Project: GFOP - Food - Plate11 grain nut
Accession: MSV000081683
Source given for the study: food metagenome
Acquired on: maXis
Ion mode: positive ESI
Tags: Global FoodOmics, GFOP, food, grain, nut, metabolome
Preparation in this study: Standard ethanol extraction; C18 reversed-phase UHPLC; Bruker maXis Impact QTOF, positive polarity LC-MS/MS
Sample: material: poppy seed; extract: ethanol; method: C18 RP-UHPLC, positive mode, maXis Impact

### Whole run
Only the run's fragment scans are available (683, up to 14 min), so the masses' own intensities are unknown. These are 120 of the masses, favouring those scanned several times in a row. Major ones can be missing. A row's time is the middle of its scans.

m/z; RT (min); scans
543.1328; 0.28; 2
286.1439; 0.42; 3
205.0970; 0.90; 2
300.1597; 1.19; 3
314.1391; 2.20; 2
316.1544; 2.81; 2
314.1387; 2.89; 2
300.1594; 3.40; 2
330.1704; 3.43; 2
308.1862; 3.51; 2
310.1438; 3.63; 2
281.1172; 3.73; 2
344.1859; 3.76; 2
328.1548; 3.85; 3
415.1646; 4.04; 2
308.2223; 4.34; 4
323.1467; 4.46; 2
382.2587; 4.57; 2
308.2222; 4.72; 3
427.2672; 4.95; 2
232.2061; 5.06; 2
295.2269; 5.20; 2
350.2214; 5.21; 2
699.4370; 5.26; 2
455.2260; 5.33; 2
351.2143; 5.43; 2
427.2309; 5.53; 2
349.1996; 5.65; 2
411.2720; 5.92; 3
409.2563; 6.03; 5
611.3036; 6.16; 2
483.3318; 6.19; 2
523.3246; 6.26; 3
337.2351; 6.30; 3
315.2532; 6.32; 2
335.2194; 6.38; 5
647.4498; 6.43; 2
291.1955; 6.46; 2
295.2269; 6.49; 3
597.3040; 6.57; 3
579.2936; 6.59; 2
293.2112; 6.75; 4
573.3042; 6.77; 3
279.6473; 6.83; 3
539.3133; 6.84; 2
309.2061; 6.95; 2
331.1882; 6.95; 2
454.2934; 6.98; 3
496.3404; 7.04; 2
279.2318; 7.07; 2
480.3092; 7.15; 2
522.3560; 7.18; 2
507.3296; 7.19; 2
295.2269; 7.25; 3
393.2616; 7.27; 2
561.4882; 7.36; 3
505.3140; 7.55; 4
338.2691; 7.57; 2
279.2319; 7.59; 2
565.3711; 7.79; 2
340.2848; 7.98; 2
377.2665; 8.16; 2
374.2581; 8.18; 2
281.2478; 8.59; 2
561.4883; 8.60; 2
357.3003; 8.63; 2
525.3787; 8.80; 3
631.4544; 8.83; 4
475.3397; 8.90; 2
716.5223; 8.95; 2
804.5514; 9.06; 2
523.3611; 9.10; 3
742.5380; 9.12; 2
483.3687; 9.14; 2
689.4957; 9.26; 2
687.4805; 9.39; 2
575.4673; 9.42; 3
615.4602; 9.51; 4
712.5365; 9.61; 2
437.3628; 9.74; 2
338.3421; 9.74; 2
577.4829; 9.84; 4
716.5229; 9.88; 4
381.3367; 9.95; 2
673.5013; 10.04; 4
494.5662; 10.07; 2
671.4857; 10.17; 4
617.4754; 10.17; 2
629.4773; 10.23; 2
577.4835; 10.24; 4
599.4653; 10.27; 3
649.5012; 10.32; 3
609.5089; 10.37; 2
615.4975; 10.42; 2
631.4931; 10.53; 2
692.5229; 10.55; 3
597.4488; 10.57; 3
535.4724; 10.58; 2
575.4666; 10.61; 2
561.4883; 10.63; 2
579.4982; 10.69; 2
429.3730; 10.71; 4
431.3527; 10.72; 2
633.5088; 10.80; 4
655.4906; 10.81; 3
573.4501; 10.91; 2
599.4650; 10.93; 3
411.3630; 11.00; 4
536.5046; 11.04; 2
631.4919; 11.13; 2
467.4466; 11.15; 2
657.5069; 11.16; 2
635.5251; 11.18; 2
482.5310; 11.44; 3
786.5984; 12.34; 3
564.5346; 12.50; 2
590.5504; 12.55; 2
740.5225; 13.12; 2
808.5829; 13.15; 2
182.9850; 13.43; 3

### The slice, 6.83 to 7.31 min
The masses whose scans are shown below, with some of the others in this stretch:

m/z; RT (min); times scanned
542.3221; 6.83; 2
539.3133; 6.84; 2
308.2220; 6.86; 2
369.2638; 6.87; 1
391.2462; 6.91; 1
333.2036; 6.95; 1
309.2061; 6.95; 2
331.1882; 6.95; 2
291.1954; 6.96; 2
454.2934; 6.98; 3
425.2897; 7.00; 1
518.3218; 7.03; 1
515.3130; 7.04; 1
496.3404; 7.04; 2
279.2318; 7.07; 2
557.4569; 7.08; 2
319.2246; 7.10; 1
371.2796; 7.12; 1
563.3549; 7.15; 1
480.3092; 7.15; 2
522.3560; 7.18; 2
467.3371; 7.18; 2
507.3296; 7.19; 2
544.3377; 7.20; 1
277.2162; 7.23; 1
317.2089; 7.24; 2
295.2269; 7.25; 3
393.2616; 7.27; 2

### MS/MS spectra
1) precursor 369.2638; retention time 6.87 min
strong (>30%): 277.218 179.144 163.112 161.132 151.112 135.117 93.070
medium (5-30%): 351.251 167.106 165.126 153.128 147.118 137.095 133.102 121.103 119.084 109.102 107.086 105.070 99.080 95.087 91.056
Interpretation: A weak lead: MG 18:3;O, C21H36O5, [M+H]+. Confidence 0.69.
Assigned peaks: 93.070: C7H9+ | 99.080: C6H11O+ | 105.070: C8H9+ | 107.086: C8H11+ | 109.102: C8H13+ | 133.102: C10H13+ | 135.117: C10H15+ | 147.118: C11H15+ | 151.112: C10H15O+ | 153.128: C10H17O+ | 161.132: C12H17+ | 163.112: C11H15O+ | 179.144: C12H19O+ (loss of C9H18O4) | 277.218: C18H29O2+ (loss of C3H8O3)

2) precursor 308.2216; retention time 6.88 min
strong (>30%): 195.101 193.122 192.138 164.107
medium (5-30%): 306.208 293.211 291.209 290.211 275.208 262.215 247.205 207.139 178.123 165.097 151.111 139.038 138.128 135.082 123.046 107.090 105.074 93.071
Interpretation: Best ion formula, uncertain: C18H30NO3+. Confidence 0.87.
Assigned peaks: 135.082: C9H11O+ (loss of C9H19NO2) | 138.128: C9H16N+ (loss of C9H14O3) | 164.107: C10H14NO+ (loss of C8H16O2) | 178.123: C11H16NO+ (loss of C7H14O2) | 192.138: C12H18NO+ (loss of C6H12O2) | 193.122: C12H17O2+ (loss of C6H13NO) | 207.139: C13H19O2+ (loss of C5H11NO) | 290.211: C18H28NO2+ (loss of H2O)

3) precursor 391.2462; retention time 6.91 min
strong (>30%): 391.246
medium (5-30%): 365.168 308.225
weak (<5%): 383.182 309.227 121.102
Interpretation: Appears at about the same time as scan 1, and together they fit one molecule, C21H36O5, as [M+H]+ there and [M+Na]+ here. The ion is then C21H36NaO5+.

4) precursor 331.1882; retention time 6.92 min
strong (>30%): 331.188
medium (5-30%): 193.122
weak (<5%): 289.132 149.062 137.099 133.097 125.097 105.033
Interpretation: The ion is C18H28NaO4+. A better scan would help confirm this. Confidence 0.90.
Assigned peaks: 105.033: C7H5O+ | 125.097: C8H13O+ | 193.122: C12H17O2+ (loss of C6H11NaO2) | 331.188: C18H28NaO4+ precursor
Possible structures for C18H28O4 [M+Na]+ (probability): 5-O-Methylembelin, CCCCCCCCCCCC1=C(O)C(=O)C=C(OC)C1=O, p=0.25 | 4-hydroxy-6-(4-methyl-2-oxododecyl)pyran-2-one, CCCCCCCCC(C)CC(=O)Cc1cc(O)cc(=O)o1, p=0.03 | something else, p=0.72

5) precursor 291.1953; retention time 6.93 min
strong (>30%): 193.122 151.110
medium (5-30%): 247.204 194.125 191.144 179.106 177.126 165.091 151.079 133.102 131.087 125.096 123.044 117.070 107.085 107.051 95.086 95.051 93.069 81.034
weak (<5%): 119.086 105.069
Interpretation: Best ion formula, uncertain: C18H27O3+. Another ion of the same compound would help confirm this. Confidence 0.72.
Assigned peaks: 81.034: C5H5O+ | 95.086: C7H11+ (loss of C11H16O3) | 107.085: C8H11+ (loss of C10H16O3) | 117.070: C9H9+ (loss of C9H18O3) | 119.086: C9H11+ (loss of C9H16O3) | 123.044: C7H7O2+ (loss of C11H20O) | 125.096: C8H13O+ (loss of C10H14O2) | 131.087: C10H11+ (loss of C8H16O3) | 133.102: C10H13+ (loss of C8H14O3) | 165.091: C10H13O2+ (loss of C8H14O) | 179.106: C11H15O2+ (loss of C7H12O) | 191.144: C13H19O+ (loss of C5H8O2) | 193.122: C12H17O2+ (loss of C6H10O)

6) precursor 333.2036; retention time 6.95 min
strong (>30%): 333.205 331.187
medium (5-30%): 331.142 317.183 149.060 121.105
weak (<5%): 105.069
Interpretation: Best ion formula, uncertain: C18H30NaO4+.

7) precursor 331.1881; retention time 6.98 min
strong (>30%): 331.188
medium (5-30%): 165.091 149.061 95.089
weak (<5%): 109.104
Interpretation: C18H28NaO4+; most likely C18H28O4 as [M+Na]+. No structure assigned.

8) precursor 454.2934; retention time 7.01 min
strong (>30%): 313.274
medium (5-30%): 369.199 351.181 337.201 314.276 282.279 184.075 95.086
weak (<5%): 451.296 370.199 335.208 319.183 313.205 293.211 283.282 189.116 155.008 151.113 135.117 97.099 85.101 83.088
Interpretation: The ion is C21H45NO7P+. Confidence 1.00. Class: Glycerophospholipids.
Assigned peaks: 95.086: C7H11+ | 184.075: C12H10NO+ | 313.274: C19H37O3+ (loss of C2H8NO4P)

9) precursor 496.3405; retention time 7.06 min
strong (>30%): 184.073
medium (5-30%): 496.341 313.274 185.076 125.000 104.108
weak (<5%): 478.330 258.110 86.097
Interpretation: lysophosphatidylcholine; LPC 16:0; C24H50NO7P; [M+H]+.
Assigned peaks: 86.097: C5H12N+ | 104.108: C5H14NO+ | 125.000: C2H6O4P+ | 184.073: C5H15NO4P+ | 313.274: C19H37O3+ (loss of C5H14NO4P) | 496.341: C24H51NO7P+ precursor

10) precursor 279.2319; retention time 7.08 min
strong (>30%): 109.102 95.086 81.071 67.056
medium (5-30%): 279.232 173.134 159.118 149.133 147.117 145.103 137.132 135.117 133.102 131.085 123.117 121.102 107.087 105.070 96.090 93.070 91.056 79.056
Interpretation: The ion is C18H31O2+. Confidence 1.00. Class: Fatty Acyls.
Assigned peaks: 93.070: C7H9+ (loss of C11H22O2) | 95.086: C7H11+ (loss of C11H20O2) | 105.070: C8H9+ (loss of C10H22O2) | 109.102: C8H13+ (loss of C10H18O2) | 121.102: C9H13+ (loss of C9H18O2) | 123.117: C9H15+ (loss of C9H16O2) | 131.085: C10H11+ | 133.102: C10H13+ (loss of C8H18O2) | 135.117: C10H15+ (loss of C8H16O2) | 147.117: C11H15+ (loss of C7H16O2) | 149.133: C11H17+ (loss of C7H14O2) | 279.232: C18H31O2+ precursor

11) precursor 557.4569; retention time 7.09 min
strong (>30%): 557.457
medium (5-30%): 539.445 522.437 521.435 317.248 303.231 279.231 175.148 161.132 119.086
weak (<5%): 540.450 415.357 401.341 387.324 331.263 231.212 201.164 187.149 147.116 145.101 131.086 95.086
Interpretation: Best ion formula, uncertain: C36H61O4+. Confidence 0.81.
Assigned peaks: 95.086: C7H11+ | 119.086: C9H11+ | 131.086: C10H11+ | 145.101: C11H13+ | 147.116: C11H15+ | 161.132: C12H17+ | 175.148: C13H19+ | 187.149: C14H19+ | 201.164: C15H21+ | 231.212: C17H27+ | 317.248: C21H33O2+ | 331.263: C22H35O2+ | 401.341: C27H45O2+ (loss of C9H16O2) | 415.357: C28H47O2+ (loss of C8H14O2) | 521.435: C36H57O2+ (loss of 2 H2O) | 539.445: C36H59O3+ (loss of H2O) | 557.457: C36H61O4+ precursor

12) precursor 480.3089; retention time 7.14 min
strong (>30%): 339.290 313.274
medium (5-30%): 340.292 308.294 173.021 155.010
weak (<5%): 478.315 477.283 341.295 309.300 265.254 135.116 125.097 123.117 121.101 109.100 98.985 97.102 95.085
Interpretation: Lipid: LPE 18:1 (C23H46NO7P, [M+H]+).
Assigned peaks: 135.116: C10H15+ | 155.010: C3H8O5P+ | 173.021: C3H10O6P+ | 313.274: C19H37O3+ (loss of C4H10NO4P) | 339.290: C21H39O3+ (loss of C2H8NO4P)

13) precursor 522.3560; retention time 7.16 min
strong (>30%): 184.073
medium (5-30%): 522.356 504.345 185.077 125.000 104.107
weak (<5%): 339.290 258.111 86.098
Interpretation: lysophosphatidylcholine; LPC 18:1; C26H52NO7P; [M+H]+.
Assigned peaks: 104.107: C5H14NO+ | 125.000: C2H6O4P+ | 184.073: C5H15NO4P+ | 504.345: C26H51NO6P+ (loss of H2O) | 522.356: C26H53NO7P+ precursor

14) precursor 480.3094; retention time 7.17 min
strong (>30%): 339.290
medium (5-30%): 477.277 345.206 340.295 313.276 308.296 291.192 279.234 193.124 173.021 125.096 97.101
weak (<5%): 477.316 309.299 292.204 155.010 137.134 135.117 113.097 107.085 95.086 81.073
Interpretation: Lipid: LPE 18:1 (C23H46NO7P, [M+H]+).
Assigned peaks: 97.101: C7H13+ | 107.085: C8H11+ | 125.096: C8H13O+ | 135.117: C10H15+ | 155.010: C3H8O5P+ | 173.021: C3H10O6P+ | 308.296: C20H38NO+ (loss of C3H9O6P) | 339.290: C21H39O3+ (loss of C2H8NO4P)

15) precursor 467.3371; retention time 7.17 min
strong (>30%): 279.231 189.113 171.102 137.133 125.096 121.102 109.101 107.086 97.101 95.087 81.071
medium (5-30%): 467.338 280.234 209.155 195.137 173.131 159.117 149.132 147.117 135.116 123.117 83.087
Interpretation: Best ion formula, uncertain: C27H47O6+. Confidence 0.54.
Assigned peaks: 81.071: C6H9+ | 95.087: C7H11+ | 97.101: C7H13+ | 107.086: C8H11+ | 109.101: C8H13+ | 121.102: C9H13+ | 123.117: C9H15+ | 125.096: C8H13O+ | 137.133: C10H17+ | 147.117: C11H15+ | 149.132: C11H17+ | 159.117: C12H15+ | 171.102: C9H15O3+ | 189.113: C9H17O4+ | 209.155: C13H21O2+ | 467.338: C27H47O6+ precursor

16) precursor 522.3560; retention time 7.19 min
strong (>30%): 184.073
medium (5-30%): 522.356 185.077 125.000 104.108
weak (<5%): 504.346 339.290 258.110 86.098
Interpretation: [M+H]+ of LPC 18:1, C26H52NO7P (rule-based lipid annotation).
Assigned peaks: 104.108: C5H14NO+ | 125.000: C2H6O4P+ | 184.073: C5H15NO4P+ | 339.290: C21H39O3+ (loss of C5H14NO4P) | 504.346: C26H51NO6P+ (loss of H2O) | 522.356: C26H53NO7P+ precursor

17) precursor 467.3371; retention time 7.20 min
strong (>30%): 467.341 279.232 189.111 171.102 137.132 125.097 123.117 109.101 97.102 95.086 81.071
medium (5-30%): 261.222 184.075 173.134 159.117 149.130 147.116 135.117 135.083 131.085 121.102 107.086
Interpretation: Best ion formula, uncertain: C27H47O6+. Confidence 0.54.
Assigned peaks: 95.086: C7H11+ | 97.102: C7H13+ | 107.086: C8H11+ | 109.101: C8H13+ | 121.102: C9H13+ | 123.117: C9H15+ | 125.097: C8H13O+ | 131.085: C10H11+ | 135.117: C10H15+ | 137.132: C10H17+ | 147.116: C11H15+ | 159.117: C12H15+ | 171.102: C9H15O3+ | 173.134: C13H17+ | 261.222: C18H29O+ | 279.232: C18H31O2+ (loss of C9H16O4) | 467.341: C27H47O6+ precursor

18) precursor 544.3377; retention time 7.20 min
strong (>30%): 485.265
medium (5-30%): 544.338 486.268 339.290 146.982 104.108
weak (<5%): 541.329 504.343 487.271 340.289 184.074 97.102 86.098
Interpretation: Elutes with scan 13, and together they fit one molecule, C26H52NO7P, as [M+H]+ there and [M+Na]+ here. Level 3: C26H52NO7P | [M+Na]+ | LPC 18:1 or isomer.
Assigned peaks: 86.098: C5H12N+ | 97.102: C7H13+ | 104.108: C5H14NO+ | 146.982: C2H5NaO4P+ | 339.290: C21H39O3+ | 485.265: C23H43NaO7P+ (loss of C3H9N) | 544.338: C26H52NNaO7P+ precursor

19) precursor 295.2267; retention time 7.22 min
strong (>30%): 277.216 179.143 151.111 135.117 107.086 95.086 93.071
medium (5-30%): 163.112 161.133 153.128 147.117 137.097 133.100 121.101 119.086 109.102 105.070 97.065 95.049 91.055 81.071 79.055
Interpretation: C18H31O3+; most likely C18H30O3 as [M+H]+. No structure assigned. Confidence 0.82.
Assigned peaks: 79.055: C6H7+ | 81.071: C6H9+ | 91.055: C7H7+ | 93.071: C7H9+ | 95.049: C6H7O+ | 95.086: C7H11+ | 97.065: C6H9O+ (loss of C12H22O2) | 105.070: C8H9+ (loss of C10H22O3) | 107.086: C8H11+ (loss of C10H20O3) | 109.102: C8H13+ (loss of C10H18O3) | 119.086: C9H11+ (loss of C9H20O3) | 121.101: C9H13+ (loss of C9H18O3) | 135.117: C10H15+ (loss of C8H16O3) | 137.097: C9H13O+ (loss of C9H18O2) | 147.117: C11H15+ (loss of C7H16O3) | 151.111: C10H15O+ (loss of C8H16O2) | 153.128: C10H17O+ (loss of C8H14O2) | 161.133: C12H17+ (loss of C6H14O3) | 163.112: C11H15O+ (loss of C7H16O2) | 179.143: C12H19O+ (loss of C6H12O2) | 277.216: C18H29O2+ (loss of H2O)

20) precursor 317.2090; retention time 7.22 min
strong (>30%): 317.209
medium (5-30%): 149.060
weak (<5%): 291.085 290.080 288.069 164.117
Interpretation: Comes out with scan 19, and the two masses fit one molecule, C18H30O3, as [M+H]+ there and [M+Na]+ here. That would make the ion C18H30NaO3+.

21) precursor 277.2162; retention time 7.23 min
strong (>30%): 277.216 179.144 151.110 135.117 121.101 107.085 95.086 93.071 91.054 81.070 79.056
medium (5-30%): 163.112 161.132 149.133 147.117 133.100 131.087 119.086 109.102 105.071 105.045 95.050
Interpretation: Appears at about the same time as scan 19, and the two masses fit one molecule, C18H30O3, as [M+H]+ there and [M+H-H2O]+ here. That would make the ion C18H29O2+.
Assigned peaks: 81.070: C6H9+ (loss of C12H20O2) | 91.054: C7H7+ (loss of C11H22O2) | 93.071: C7H9+ (loss of C11H20O2) | 95.050: C6H7O+ (loss of C12H22O) | 95.086: C7H11+ (loss of C11H18O2) | 105.071: C8H9+ (loss of C10H20O2) | 107.085: C8H11+ (loss of C10H18O2) | 109.102: C8H13+ (loss of C10H16O2) | 119.086: C9H11+ (loss of C9H18O2) | 121.101: C9H13+ (loss of C9H16O2) | 135.117: C10H15+ (loss of C8H14O2) | 147.117: C11H15+ (loss of C7H14O2) | 149.133: C11H17+ (loss of C7H12O2) | 161.132: C12H17+ (loss of C6H12O2) | 163.112: C11H15O+ (loss of C7H14O) | 179.144: C12H19O+ (loss of C6H10O) | 277.216: C18H29O2+ precursor

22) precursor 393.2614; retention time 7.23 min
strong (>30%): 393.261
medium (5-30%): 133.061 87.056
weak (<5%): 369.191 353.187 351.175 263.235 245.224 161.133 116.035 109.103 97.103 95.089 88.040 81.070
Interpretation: Fragments with one fitting formula: 161.133 C12H17+, 88.040 C3H6NO2+, 81.070 C6H9+. No formula scored well. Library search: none.

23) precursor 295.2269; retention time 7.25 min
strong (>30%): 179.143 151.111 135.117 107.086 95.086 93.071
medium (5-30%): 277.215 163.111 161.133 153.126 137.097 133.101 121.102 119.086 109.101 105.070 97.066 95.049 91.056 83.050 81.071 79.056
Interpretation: C18H31O3+; most likely C18H30O3 as [M+H]+. No structure assigned. Confidence 0.82.
Assigned peaks: 81.071: C6H9+ | 93.071: C7H9+ | 95.049: C6H7O+ | 95.086: C7H11+ | 97.066: C6H9O+ (loss of C12H22O2) | 105.070: C8H9+ (loss of C10H22O3) | 107.086: C8H11+ (loss of C10H20O3) | 109.101: C8H13+ (loss of C10H18O3) | 119.086: C9H11+ (loss of C9H20O3) | 121.102: C9H13+ (loss of C9H18O3) | 133.101: C10H13+ (loss of C8H18O3) | 135.117: C10H15+ (loss of C8H16O3) | 137.097: C9H13O+ (loss of C9H18O2) | 151.111: C10H15O+ (loss of C8H16O2) | 161.133: C12H17+ (loss of C6H14O3) | 179.143: C12H19O+ (loss of C6H12O2)

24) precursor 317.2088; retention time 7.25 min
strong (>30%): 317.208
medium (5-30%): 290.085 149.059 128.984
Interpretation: Elutes with scan 19, and together they fit one molecule, C18H30O3, as [M+H]+ there and [M+Na]+ here. That would make the ion C18H30NaO3+.

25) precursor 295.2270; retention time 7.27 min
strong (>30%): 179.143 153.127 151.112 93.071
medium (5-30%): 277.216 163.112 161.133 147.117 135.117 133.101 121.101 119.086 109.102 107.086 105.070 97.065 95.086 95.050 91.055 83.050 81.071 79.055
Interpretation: The ion is C18H31O3+. Confidence 1.00.
Assigned peaks: 79.055: C6H7+ | 83.050: C5H7O+ | 91.055: C7H7+ | 93.071: C7H9+ | 95.050: C6H7O+ | 95.086: C7H11+ | 97.065: C6H9O+ (loss of C12H22O2) | 105.070: C8H9+ (loss of C10H22O3) | 107.086: C8H11+ (loss of C10H20O3) | 109.102: C8H13+ (loss of C10H18O3) | 119.086: C9H11+ (loss of C9H20O3) | 121.101: C9H13+ (loss of C9H18O3) | 133.101: C10H13+ (loss of C8H18O3) | 135.117: C10H15+ (loss of C8H16O3) | 147.117: C11H15+ (loss of C7H16O3) | 151.112: C10H15O+ (loss of C8H16O2) | 153.127: C10H17O+ (loss of C8H14O2) | 161.133: C12H17+ (loss of C6H14O3) | 163.112: C11H15O+ (loss of C7H16O2) | 179.143: C12H19O+ (loss of C6H12O2) | 277.216: C18H29O2+ (loss of H2O)

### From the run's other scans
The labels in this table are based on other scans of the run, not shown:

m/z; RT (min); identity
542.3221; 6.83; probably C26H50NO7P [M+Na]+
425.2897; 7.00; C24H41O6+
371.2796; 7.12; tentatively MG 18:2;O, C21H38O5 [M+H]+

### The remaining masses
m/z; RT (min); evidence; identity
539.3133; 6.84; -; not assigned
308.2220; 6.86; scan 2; tentatively C18H30NO3+
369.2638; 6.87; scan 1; tentatively MG 18:3;O, C21H36O5 [M+H]+
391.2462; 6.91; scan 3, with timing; probably [M+Na]+ of the molecule that gives 369.2638 (tentatively MG 18:3;O)
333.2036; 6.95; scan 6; tentatively C18H30NaO4+
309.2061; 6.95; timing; probably [M+H]+ of the molecule that gives 331.1882 (C18H28O4)
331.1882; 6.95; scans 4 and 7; probably C18H28O4 [M+Na]+
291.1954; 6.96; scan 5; tentatively C18H27O3+
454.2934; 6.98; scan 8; C21H45NO7P+
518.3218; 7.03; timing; probably [M+Na]+ of the molecule that gives 496.3404 (LPC 16:0)
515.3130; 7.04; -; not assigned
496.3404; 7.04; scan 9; LPC 16:0, C24H50NO7P [M+H]+
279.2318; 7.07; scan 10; C18H31O2+
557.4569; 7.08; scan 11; tentatively C36H61O4+
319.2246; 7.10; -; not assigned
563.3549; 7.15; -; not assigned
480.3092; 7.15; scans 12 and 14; LPE 18:1, C23H46NO7P [M+H]+
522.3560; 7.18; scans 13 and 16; LPC 18:1, C26H52NO7P [M+H]+
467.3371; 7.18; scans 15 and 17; tentatively C27H47O6+
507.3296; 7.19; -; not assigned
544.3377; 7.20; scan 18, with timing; probably [M+Na]+ of the molecule that gives 522.3560 (LPC 18:1)
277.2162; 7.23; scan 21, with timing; probably [M+H-H2O]+ of the molecule that gives 295.2269 (C18H30O3)
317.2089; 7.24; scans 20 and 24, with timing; probably [M+Na]+ of the molecule that gives 295.2269 (C18H30O3)
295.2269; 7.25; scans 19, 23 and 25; probably C18H30O3 [M+H]+
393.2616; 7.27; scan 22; not assigned

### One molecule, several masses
- At 6.87 min, 2 masses probably come from one molecule, tentatively MG 18:3;O (C21H36O5): 369.2638 [M+H]+ and 391.2462 [M+Na]+.
- At 6.95 min, 2 masses probably come from one molecule, C18H28O4: 331.1882 [M+Na]+ and 309.2061 [M+H]+.
- At 7.04 min, 2 masses probably come from one molecule, LPC 16:0 (C24H50NO7P): 496.3404 [M+H]+ and 518.3218 [M+Na]+.
- At 7.18 min, 2 masses probably come from one molecule, LPC 18:1 (C26H52NO7P): 522.3560 [M+H]+ and 544.3377 [M+Na]+.
- At 7.25 min, 3 masses probably come from one molecule, C18H30O3: 295.2269 [M+H]+, 317.2089 [M+Na]+ and 277.2162 [M+H-H2O]+.